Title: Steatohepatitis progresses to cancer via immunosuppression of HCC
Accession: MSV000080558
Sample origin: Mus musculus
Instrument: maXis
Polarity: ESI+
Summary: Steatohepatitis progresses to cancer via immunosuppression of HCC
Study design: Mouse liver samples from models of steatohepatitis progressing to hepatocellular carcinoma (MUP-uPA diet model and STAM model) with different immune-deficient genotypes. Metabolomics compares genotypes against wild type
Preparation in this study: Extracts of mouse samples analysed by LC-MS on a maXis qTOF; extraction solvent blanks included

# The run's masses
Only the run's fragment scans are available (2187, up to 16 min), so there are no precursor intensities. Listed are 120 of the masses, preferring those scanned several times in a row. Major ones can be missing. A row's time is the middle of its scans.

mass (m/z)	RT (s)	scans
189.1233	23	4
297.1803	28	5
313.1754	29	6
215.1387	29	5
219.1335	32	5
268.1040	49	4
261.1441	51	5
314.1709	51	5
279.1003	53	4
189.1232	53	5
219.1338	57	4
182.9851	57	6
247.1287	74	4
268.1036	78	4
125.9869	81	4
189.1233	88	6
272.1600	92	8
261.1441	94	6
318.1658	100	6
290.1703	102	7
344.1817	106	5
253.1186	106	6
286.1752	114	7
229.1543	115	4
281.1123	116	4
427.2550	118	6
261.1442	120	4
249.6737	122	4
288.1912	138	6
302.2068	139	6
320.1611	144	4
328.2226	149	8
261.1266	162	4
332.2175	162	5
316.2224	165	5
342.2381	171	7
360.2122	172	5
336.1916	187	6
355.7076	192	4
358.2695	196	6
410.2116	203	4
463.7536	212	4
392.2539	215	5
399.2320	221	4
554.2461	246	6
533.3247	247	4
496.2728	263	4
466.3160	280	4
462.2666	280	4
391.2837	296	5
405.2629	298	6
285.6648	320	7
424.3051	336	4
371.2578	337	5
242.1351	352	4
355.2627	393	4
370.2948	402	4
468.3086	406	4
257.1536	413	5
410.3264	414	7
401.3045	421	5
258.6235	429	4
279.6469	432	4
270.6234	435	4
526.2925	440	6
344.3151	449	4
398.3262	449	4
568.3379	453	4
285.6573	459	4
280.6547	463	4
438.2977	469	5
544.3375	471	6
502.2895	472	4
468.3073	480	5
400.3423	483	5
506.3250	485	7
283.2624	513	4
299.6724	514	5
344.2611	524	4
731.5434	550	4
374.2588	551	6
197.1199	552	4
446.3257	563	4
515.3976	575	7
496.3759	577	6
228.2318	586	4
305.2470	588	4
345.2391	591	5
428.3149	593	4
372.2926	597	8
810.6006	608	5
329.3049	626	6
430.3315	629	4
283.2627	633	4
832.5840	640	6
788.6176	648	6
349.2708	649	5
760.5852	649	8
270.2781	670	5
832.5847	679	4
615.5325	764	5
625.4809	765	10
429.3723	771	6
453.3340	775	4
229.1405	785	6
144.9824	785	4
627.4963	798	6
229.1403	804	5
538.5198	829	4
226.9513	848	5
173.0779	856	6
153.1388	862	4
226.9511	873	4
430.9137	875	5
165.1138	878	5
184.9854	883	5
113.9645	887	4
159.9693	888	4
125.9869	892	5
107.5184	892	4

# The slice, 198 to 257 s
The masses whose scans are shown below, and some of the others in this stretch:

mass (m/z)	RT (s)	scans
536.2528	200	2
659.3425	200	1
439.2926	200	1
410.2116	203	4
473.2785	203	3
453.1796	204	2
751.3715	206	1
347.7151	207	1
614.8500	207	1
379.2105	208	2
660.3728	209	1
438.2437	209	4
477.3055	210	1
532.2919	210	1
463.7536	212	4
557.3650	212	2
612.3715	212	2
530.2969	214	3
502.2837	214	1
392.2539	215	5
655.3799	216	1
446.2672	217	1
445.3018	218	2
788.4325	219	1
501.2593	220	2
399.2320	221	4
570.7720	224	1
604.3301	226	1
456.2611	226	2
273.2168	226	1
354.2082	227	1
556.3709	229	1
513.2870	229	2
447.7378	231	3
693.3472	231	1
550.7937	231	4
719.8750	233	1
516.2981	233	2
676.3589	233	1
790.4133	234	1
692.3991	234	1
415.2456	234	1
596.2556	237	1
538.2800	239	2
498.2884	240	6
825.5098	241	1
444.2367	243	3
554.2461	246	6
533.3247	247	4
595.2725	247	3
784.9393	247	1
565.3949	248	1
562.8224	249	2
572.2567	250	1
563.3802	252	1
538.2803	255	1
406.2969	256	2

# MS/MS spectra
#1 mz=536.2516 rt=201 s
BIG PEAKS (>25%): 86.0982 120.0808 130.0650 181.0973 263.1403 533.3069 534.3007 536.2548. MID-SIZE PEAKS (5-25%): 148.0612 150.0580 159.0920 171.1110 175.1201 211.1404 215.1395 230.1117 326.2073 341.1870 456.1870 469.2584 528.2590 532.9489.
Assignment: Low-mass fragments fit 159.0920 C10H11N2+, 130.0650 C9H8N+, 120.0808 C8H10N+. Often a marker: 159.0920 (tryptophan immonium), 130.0650 (indole methylene), 120.0808 (phenylalanine immonium); isomers are possible.

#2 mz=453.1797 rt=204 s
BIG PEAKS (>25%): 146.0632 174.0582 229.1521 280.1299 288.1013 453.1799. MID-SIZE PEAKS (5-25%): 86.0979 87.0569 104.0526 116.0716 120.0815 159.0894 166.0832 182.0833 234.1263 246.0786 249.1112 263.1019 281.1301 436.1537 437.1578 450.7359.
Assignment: C20H29N4O6S+; most likely C20H28N4O6S as [M+H]+. No structure assigned. Confidence 0.97. Class: Polypeptides.
Peaks:
  104.0526 C4H10NS+
  116.0716 C5H10NO2+
  120.0815 C8H10N+
  146.0632 C6H12NOS+
  166.0832 C4H12N3O4+
  174.0582 C7H12NO2S+
  234.1263 C9H20N3O2S+
  263.1019 C13H15N2O4+ (C7H14N2O2S lost)
  280.1299 C13H18N3O4+ (C7H11NO2S lost)
  436.1537 C20H26N3O6S+ (NH3 lost)
  453.1799 C20H29N4O6S+ precursor
Possible structures for C20H28N4O6S [M+H]+ (probability):
  CSCCC(NC(C)=O)C(=O)NC(CC(N)=O)C(=O)NC(Cc1ccccc1)C(=O)O (in silico): 0.22
  other: 0.78

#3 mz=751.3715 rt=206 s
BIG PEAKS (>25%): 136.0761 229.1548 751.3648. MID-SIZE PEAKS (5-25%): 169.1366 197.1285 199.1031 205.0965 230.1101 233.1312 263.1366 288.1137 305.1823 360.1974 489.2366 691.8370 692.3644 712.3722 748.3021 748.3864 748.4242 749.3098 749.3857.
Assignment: Low-mass fragments fit 136.0761 C8H10NO+. Often a marker: 136.0761 (tyrosine immonium); isomers are possible.

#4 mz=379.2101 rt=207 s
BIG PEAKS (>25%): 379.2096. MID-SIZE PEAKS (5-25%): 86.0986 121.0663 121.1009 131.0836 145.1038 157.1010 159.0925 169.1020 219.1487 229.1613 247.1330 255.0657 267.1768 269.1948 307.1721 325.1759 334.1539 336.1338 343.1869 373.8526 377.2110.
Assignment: Tentative composition C21H31O6+.

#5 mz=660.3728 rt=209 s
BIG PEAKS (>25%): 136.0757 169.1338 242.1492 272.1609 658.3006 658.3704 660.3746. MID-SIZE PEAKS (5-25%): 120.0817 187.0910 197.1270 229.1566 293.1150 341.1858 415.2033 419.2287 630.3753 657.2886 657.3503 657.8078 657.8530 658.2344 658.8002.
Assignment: Tentative composition C32H50N7O8+. This scan alone may not settle the call. Confidence 0.63.
Peaks:
  120.0817 C8H10N+
  136.0757 C8H10NO+
  169.1338 C9H17N2O+
  197.1270 C8H15N5O+•
  229.1566 C14H19N3+•
  242.1492 C11H20N3O3+
  293.1150 C15H13N6O+
  341.1858 C20H25N2O3+
  419.2287 C21H31N4O5+
  660.3746 C32H50N7O8+ precursor

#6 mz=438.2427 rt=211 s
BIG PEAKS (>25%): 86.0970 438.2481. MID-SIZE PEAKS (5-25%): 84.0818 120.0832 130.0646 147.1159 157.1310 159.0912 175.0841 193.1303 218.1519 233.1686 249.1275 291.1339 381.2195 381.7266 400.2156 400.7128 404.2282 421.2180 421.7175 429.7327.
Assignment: Precursor loses NH3 to 421.2180. Low-mass fragments fit 159.0912 C10H11N2+, 130.0646 C9H8N+, 86.0970 C5H12N+. Often a marker: 159.0912 (tryptophan immonium), 130.0646 (indole methylene), 86.0970 (leucine or isoleucine immonium); isomers are possible. Tentative formulas, best first: C22H36N3O4S+ 0.24.

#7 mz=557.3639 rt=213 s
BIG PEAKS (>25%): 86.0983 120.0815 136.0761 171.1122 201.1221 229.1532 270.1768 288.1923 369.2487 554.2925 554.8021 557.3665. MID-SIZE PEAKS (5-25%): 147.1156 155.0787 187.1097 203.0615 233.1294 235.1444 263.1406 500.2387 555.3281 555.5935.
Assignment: Low-mass fragments fit 136.0761 C8H10NO+, 120.0815 C8H10N+. Often a marker: 136.0761 (tyrosine immonium), 120.0815 (phenylalanine immonium); isomers are possible.

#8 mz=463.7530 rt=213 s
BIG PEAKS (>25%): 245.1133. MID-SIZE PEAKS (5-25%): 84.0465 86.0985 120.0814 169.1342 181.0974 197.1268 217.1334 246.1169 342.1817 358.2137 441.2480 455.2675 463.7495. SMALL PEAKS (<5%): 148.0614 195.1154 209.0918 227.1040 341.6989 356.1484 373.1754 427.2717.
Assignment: Low-mass fragments fit 169.1342 C9H17N2O+, 120.0814 C8H10N+.

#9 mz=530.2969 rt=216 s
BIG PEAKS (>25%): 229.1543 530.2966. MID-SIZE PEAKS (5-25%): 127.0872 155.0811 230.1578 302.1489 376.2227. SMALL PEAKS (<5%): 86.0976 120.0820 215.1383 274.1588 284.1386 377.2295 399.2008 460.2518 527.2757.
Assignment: C27H40N5O6+; most likely C27H39N5O6 as [M+H]+. No structure assigned. Confidence 0.97. Class: Polypeptides.
Peaks:
  127.0872 C6H11N2O+
  155.0811 C7H11N2O2+
  229.1543 C11H21N2O3+
  284.1386 C16H18N3O2+
  302.1489 C16H20N3O3+
  376.2227 C20H30N3O4+ (C7H10N2O2 lost)
  530.2966 C27H40N5O6+ precursor
Possible structures for C27H39N5O6 [M+H]+ (probability):
  CCC(C)C(NC(=O)C1CCCN1C(=O)C(Cc1ccccc1)NC(=O)C1CCCN1C(=O)CN)C(=O)O: 0.49
  CC(C)CC(NC(=O)C1CCCN1C(=O)C(Cc1ccccc1)NC(=O)C1CCCN1C(=O)CN)C(=O)O: 0.21
  other: 0.30

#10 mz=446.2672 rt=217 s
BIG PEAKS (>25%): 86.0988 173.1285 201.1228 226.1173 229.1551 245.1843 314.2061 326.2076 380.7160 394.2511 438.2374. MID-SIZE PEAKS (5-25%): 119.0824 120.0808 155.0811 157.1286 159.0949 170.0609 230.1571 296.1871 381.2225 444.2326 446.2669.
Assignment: Low-mass fragments fit 120.0808 C8H10N+. Often a marker: 120.0808 (phenylalanine immonium); isomers are possible.

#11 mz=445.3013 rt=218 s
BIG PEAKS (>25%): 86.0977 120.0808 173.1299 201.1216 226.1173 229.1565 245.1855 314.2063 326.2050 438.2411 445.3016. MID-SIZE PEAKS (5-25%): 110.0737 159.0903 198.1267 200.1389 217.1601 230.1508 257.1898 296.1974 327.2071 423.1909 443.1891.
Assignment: Tentative composition C21H41N4O6+.

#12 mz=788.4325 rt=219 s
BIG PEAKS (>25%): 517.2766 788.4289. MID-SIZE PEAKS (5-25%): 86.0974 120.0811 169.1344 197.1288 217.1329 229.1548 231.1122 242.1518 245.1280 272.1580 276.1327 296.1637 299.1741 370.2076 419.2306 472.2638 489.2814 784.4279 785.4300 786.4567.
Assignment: Low-mass fragments fit 169.1344 C9H17N2O+, 120.0811 C8H10N+. Often a marker: 120.0811 (phenylalanine immonium); isomers are possible.

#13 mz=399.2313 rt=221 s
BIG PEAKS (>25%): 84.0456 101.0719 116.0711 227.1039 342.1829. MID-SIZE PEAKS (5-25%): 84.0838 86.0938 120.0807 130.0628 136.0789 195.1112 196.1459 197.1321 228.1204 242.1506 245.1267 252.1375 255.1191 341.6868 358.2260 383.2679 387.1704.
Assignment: Low-mass fragments fit 120.0807 C8H10N+, 116.0711 C5H10NO2+. Often a marker: 120.0807 (phenylalanine immonium); isomers are possible.

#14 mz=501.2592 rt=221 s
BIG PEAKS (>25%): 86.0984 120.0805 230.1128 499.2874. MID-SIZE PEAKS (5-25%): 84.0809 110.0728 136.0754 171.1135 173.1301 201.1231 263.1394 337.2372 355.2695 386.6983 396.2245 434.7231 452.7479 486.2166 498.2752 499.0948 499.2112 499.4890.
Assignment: Low-mass fragments fit 120.0805 C8H10N+, 84.0809 C5H10N+. Often a marker: 120.0805 (phenylalanine immonium); isomers are possible.

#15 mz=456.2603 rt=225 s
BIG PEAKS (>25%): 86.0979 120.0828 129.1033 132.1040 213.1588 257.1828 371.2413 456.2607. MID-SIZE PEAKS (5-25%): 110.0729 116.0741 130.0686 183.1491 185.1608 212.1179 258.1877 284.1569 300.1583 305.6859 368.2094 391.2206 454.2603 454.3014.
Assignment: No confident match or formula.

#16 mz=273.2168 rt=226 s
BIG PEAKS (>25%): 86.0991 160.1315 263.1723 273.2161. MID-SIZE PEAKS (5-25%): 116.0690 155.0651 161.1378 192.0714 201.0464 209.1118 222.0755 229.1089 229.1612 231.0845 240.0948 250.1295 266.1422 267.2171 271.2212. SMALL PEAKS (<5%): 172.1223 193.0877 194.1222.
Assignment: Tentative composition C14H29N2O3+. This scan alone may not settle the call. Much of the strong signal is not assigned to this ion.

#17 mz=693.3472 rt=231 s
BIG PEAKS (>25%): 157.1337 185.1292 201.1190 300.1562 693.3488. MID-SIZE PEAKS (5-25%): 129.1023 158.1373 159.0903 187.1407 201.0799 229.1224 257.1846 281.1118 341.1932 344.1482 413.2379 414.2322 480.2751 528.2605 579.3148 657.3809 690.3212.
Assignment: Low-mass fragments fit 157.1337 C8H17N2O+, 129.1023 C6H13N2O+.

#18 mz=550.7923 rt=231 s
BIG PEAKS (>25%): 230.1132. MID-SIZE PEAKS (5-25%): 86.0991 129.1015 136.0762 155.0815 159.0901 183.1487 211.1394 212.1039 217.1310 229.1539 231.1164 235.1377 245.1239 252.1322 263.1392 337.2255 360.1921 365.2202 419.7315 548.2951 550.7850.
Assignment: Low-mass fragments fit 155.0815 C7H11N2O2+, 136.0762 C8H10NO+. Often a marker: 136.0762 (tyrosine immonium); isomers are possible.

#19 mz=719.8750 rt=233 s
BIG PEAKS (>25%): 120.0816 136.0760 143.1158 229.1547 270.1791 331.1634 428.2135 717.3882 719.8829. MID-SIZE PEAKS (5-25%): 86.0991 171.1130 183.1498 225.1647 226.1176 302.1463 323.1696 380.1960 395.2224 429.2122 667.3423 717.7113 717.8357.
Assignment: Low-mass fragments fit 171.1130 C8H15N2O2+, 136.0760 C8H10NO+, 120.0816 C8H10N+. Often a marker: 136.0760 (tyrosine immonium), 120.0816 (phenylalanine immonium); isomers are possible.

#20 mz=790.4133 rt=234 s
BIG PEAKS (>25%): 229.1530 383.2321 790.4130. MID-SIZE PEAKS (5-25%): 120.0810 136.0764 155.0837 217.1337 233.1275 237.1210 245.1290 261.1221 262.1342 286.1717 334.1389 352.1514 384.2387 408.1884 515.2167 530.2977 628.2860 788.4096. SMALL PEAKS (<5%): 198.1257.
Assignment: C41H56N7O9+; most likely C41H55N7O9 as [M+H]+. No structure assigned. Confidence 0.74.
Peaks:
  120.0810 C8H10N+
  136.0764 C8H10NO+
  217.1337 C13H17N2O+
  245.1290 C14H17N2O2+
  262.1342 C17H16N3+
  286.1717 C8H24N5O6+
  408.1884 C18H26N5O6+
  530.2977 C27H40N5O6+
  790.4130 C41H56N7O9+ precursor
Possible structures for C41H55N7O9 [M+H]+ (probability):
  CCC(C)C(NC(=O)C1CCCN1C(=O)CNC(=O)C1CCCN1C(=O)C(Cc1ccccc1)NC(=O)C1CCCN1C(=O)C(N)Cc1ccc(O)cc1)C(=O)O: 0.43
  CCC(C)C(NC(=O)C1CCCN1C(=O)C(Cc1ccccc1)NC(=O)C1CCCN1C(=O)CNC(=O)C1CCCN1C(=O)C(N)Cc1ccc(O)cc1)C(=O)O: 0.11
  other: 0.46

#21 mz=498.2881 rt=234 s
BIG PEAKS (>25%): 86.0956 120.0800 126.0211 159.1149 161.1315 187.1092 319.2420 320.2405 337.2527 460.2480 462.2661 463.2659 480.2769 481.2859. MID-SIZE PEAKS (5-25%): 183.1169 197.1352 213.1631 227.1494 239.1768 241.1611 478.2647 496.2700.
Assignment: Ion formula C26H44NO6S+; adduct and structure open. Confidence 1.00. Class: Steroids and steroid derivatives.
Peaks:
  86.0956 C5H12N+
  120.0800 C8H10N+
  126.0211 C2H8NO3S+
  183.1169 C14H15+
  197.1352 C12H21S+
  213.1631 C16H21+
  241.1611 C14H25OS+
  319.2420 C24H31+
  320.2405 C20H34NS+ (C6H10O6 lost)
  337.2527 C24H33O+
  462.2661 C26H40NO4S+ (2 H2O lost)
  480.2769 C26H42NO5S+ (H2O lost)
  481.2859 C26H43NO5S+•

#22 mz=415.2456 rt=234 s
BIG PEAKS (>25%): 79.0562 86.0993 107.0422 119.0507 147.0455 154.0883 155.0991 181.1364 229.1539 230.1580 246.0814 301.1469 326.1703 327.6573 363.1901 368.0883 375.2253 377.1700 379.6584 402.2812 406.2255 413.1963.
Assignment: Tentative composition C23H36NaO5+. This ion alone may not settle the call. Much of the strong signal is not assigned to this ion.

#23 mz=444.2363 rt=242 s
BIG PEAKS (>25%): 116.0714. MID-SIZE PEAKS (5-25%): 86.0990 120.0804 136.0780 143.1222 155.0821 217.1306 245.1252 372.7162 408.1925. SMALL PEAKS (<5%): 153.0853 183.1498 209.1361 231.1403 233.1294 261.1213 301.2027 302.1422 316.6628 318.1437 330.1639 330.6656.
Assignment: Low-mass fragments fit 120.0804 C8H10N+, 116.0714 C5H10NO2+.

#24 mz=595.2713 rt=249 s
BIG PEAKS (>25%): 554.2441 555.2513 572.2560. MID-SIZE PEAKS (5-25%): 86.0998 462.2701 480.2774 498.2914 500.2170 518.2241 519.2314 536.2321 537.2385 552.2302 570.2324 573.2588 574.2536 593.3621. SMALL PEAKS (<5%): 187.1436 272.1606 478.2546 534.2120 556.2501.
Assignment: Tentative composition C26H47N2O9S2+. This ion alone may not settle the call. Confidence 0.69.
Peaks:
  187.1436 C9H19N2O2+
  500.2170 C23H36N2O8S+•
  518.2241 C24H40NO7S2+ (C2H7NO2 lost)
  552.2302 C24H42NO9S2+ (C2H5N lost)
  554.2441 C24H44NO9S2+ (C2H3N lost)

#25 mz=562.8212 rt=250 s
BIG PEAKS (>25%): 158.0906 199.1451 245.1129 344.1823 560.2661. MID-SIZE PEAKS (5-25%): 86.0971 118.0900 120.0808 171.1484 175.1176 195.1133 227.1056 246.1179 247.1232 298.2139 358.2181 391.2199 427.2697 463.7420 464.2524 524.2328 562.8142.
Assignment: Low-mass fragments fit 120.0808 C8H10N+, 86.0971 C5H12N+. Often a marker: 120.0808 (phenylalanine immonium), 86.0971 (leucine or isoleucine immonium); isomers are possible.

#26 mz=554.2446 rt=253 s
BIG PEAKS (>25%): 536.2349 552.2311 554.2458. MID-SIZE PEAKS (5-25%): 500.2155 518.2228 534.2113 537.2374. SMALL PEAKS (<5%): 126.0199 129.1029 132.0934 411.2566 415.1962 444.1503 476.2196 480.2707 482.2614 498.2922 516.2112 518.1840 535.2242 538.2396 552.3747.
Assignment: Precursor loses H2O to 536.2349, 2 H2O to 518.2228, 3 H2O to 500.2155. Low-mass fragments fit 129.1029 C6H13N2O+. Tentative formulas, best first: C30H34F2N3O5+ 0.17; C28H41KN3O4S+ 0.09.

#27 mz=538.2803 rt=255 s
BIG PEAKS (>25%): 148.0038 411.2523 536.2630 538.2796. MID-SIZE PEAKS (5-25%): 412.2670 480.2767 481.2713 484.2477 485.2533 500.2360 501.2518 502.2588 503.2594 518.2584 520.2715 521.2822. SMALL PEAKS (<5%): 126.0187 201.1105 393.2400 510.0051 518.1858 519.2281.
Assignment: Ion formula C26H45NNaO7S+; adduct and structure open. Confidence 0.97. Class: Steroids and steroid derivatives.
Peaks:
  126.0187 C5H4NO3+
  201.1105 C8H18NaO4+
  412.2670 C20H39NNaO6+ (C6H6OS lost)
  485.2533 C23H42NaO7S+ (C3H3N lost)
  520.2715 C26H43NNaO6S+ (H2O lost)
  538.2796 C26H45NNaO7S+ precursor

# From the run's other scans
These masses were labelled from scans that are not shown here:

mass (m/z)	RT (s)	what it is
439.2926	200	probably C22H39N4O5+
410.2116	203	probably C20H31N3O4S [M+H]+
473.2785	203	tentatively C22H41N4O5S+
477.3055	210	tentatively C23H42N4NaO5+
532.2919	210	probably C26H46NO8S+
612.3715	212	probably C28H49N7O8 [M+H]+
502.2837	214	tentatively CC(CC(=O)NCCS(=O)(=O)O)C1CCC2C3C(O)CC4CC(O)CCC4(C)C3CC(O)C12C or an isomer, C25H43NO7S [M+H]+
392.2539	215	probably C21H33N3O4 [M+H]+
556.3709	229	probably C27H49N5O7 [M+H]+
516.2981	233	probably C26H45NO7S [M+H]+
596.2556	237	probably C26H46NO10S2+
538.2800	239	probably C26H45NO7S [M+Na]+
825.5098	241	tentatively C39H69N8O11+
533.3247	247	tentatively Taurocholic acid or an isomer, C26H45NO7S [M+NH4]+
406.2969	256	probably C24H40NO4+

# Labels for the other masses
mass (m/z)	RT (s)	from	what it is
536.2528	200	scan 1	not assigned
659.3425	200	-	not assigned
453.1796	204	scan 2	probably C20H28N4O6S [M+H]+
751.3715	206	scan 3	not assigned
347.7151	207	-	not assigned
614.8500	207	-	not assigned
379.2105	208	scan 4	tentatively C21H31O6+
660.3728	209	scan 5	tentatively C32H50N7O8+
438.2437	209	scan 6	not assigned
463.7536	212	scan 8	not assigned
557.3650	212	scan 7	not assigned
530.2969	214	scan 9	probably C27H39N5O6 [M+H]+
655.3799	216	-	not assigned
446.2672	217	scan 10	not assigned
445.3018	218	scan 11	tentatively C21H41N4O6+
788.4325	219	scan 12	not assigned
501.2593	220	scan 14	not assigned
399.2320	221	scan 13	not assigned
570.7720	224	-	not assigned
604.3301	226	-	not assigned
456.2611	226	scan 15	not assigned
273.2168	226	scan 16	tentatively C14H29N2O3+ (the spectrum may be mixed)
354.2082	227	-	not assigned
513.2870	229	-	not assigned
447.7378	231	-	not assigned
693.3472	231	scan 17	not assigned
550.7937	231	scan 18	not assigned
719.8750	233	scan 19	not assigned
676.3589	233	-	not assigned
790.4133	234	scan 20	probably C41H55N7O9 [M+H]+
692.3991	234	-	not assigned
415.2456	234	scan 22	tentatively C23H36NaO5+ (the spectrum may be mixed)
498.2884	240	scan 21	C26H44NO6S+
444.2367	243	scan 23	not assigned
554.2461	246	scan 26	not assigned
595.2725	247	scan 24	tentatively C26H47N2O9S2+
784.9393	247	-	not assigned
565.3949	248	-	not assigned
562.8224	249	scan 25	not assigned
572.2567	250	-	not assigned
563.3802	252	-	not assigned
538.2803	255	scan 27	C26H45NNaO7S+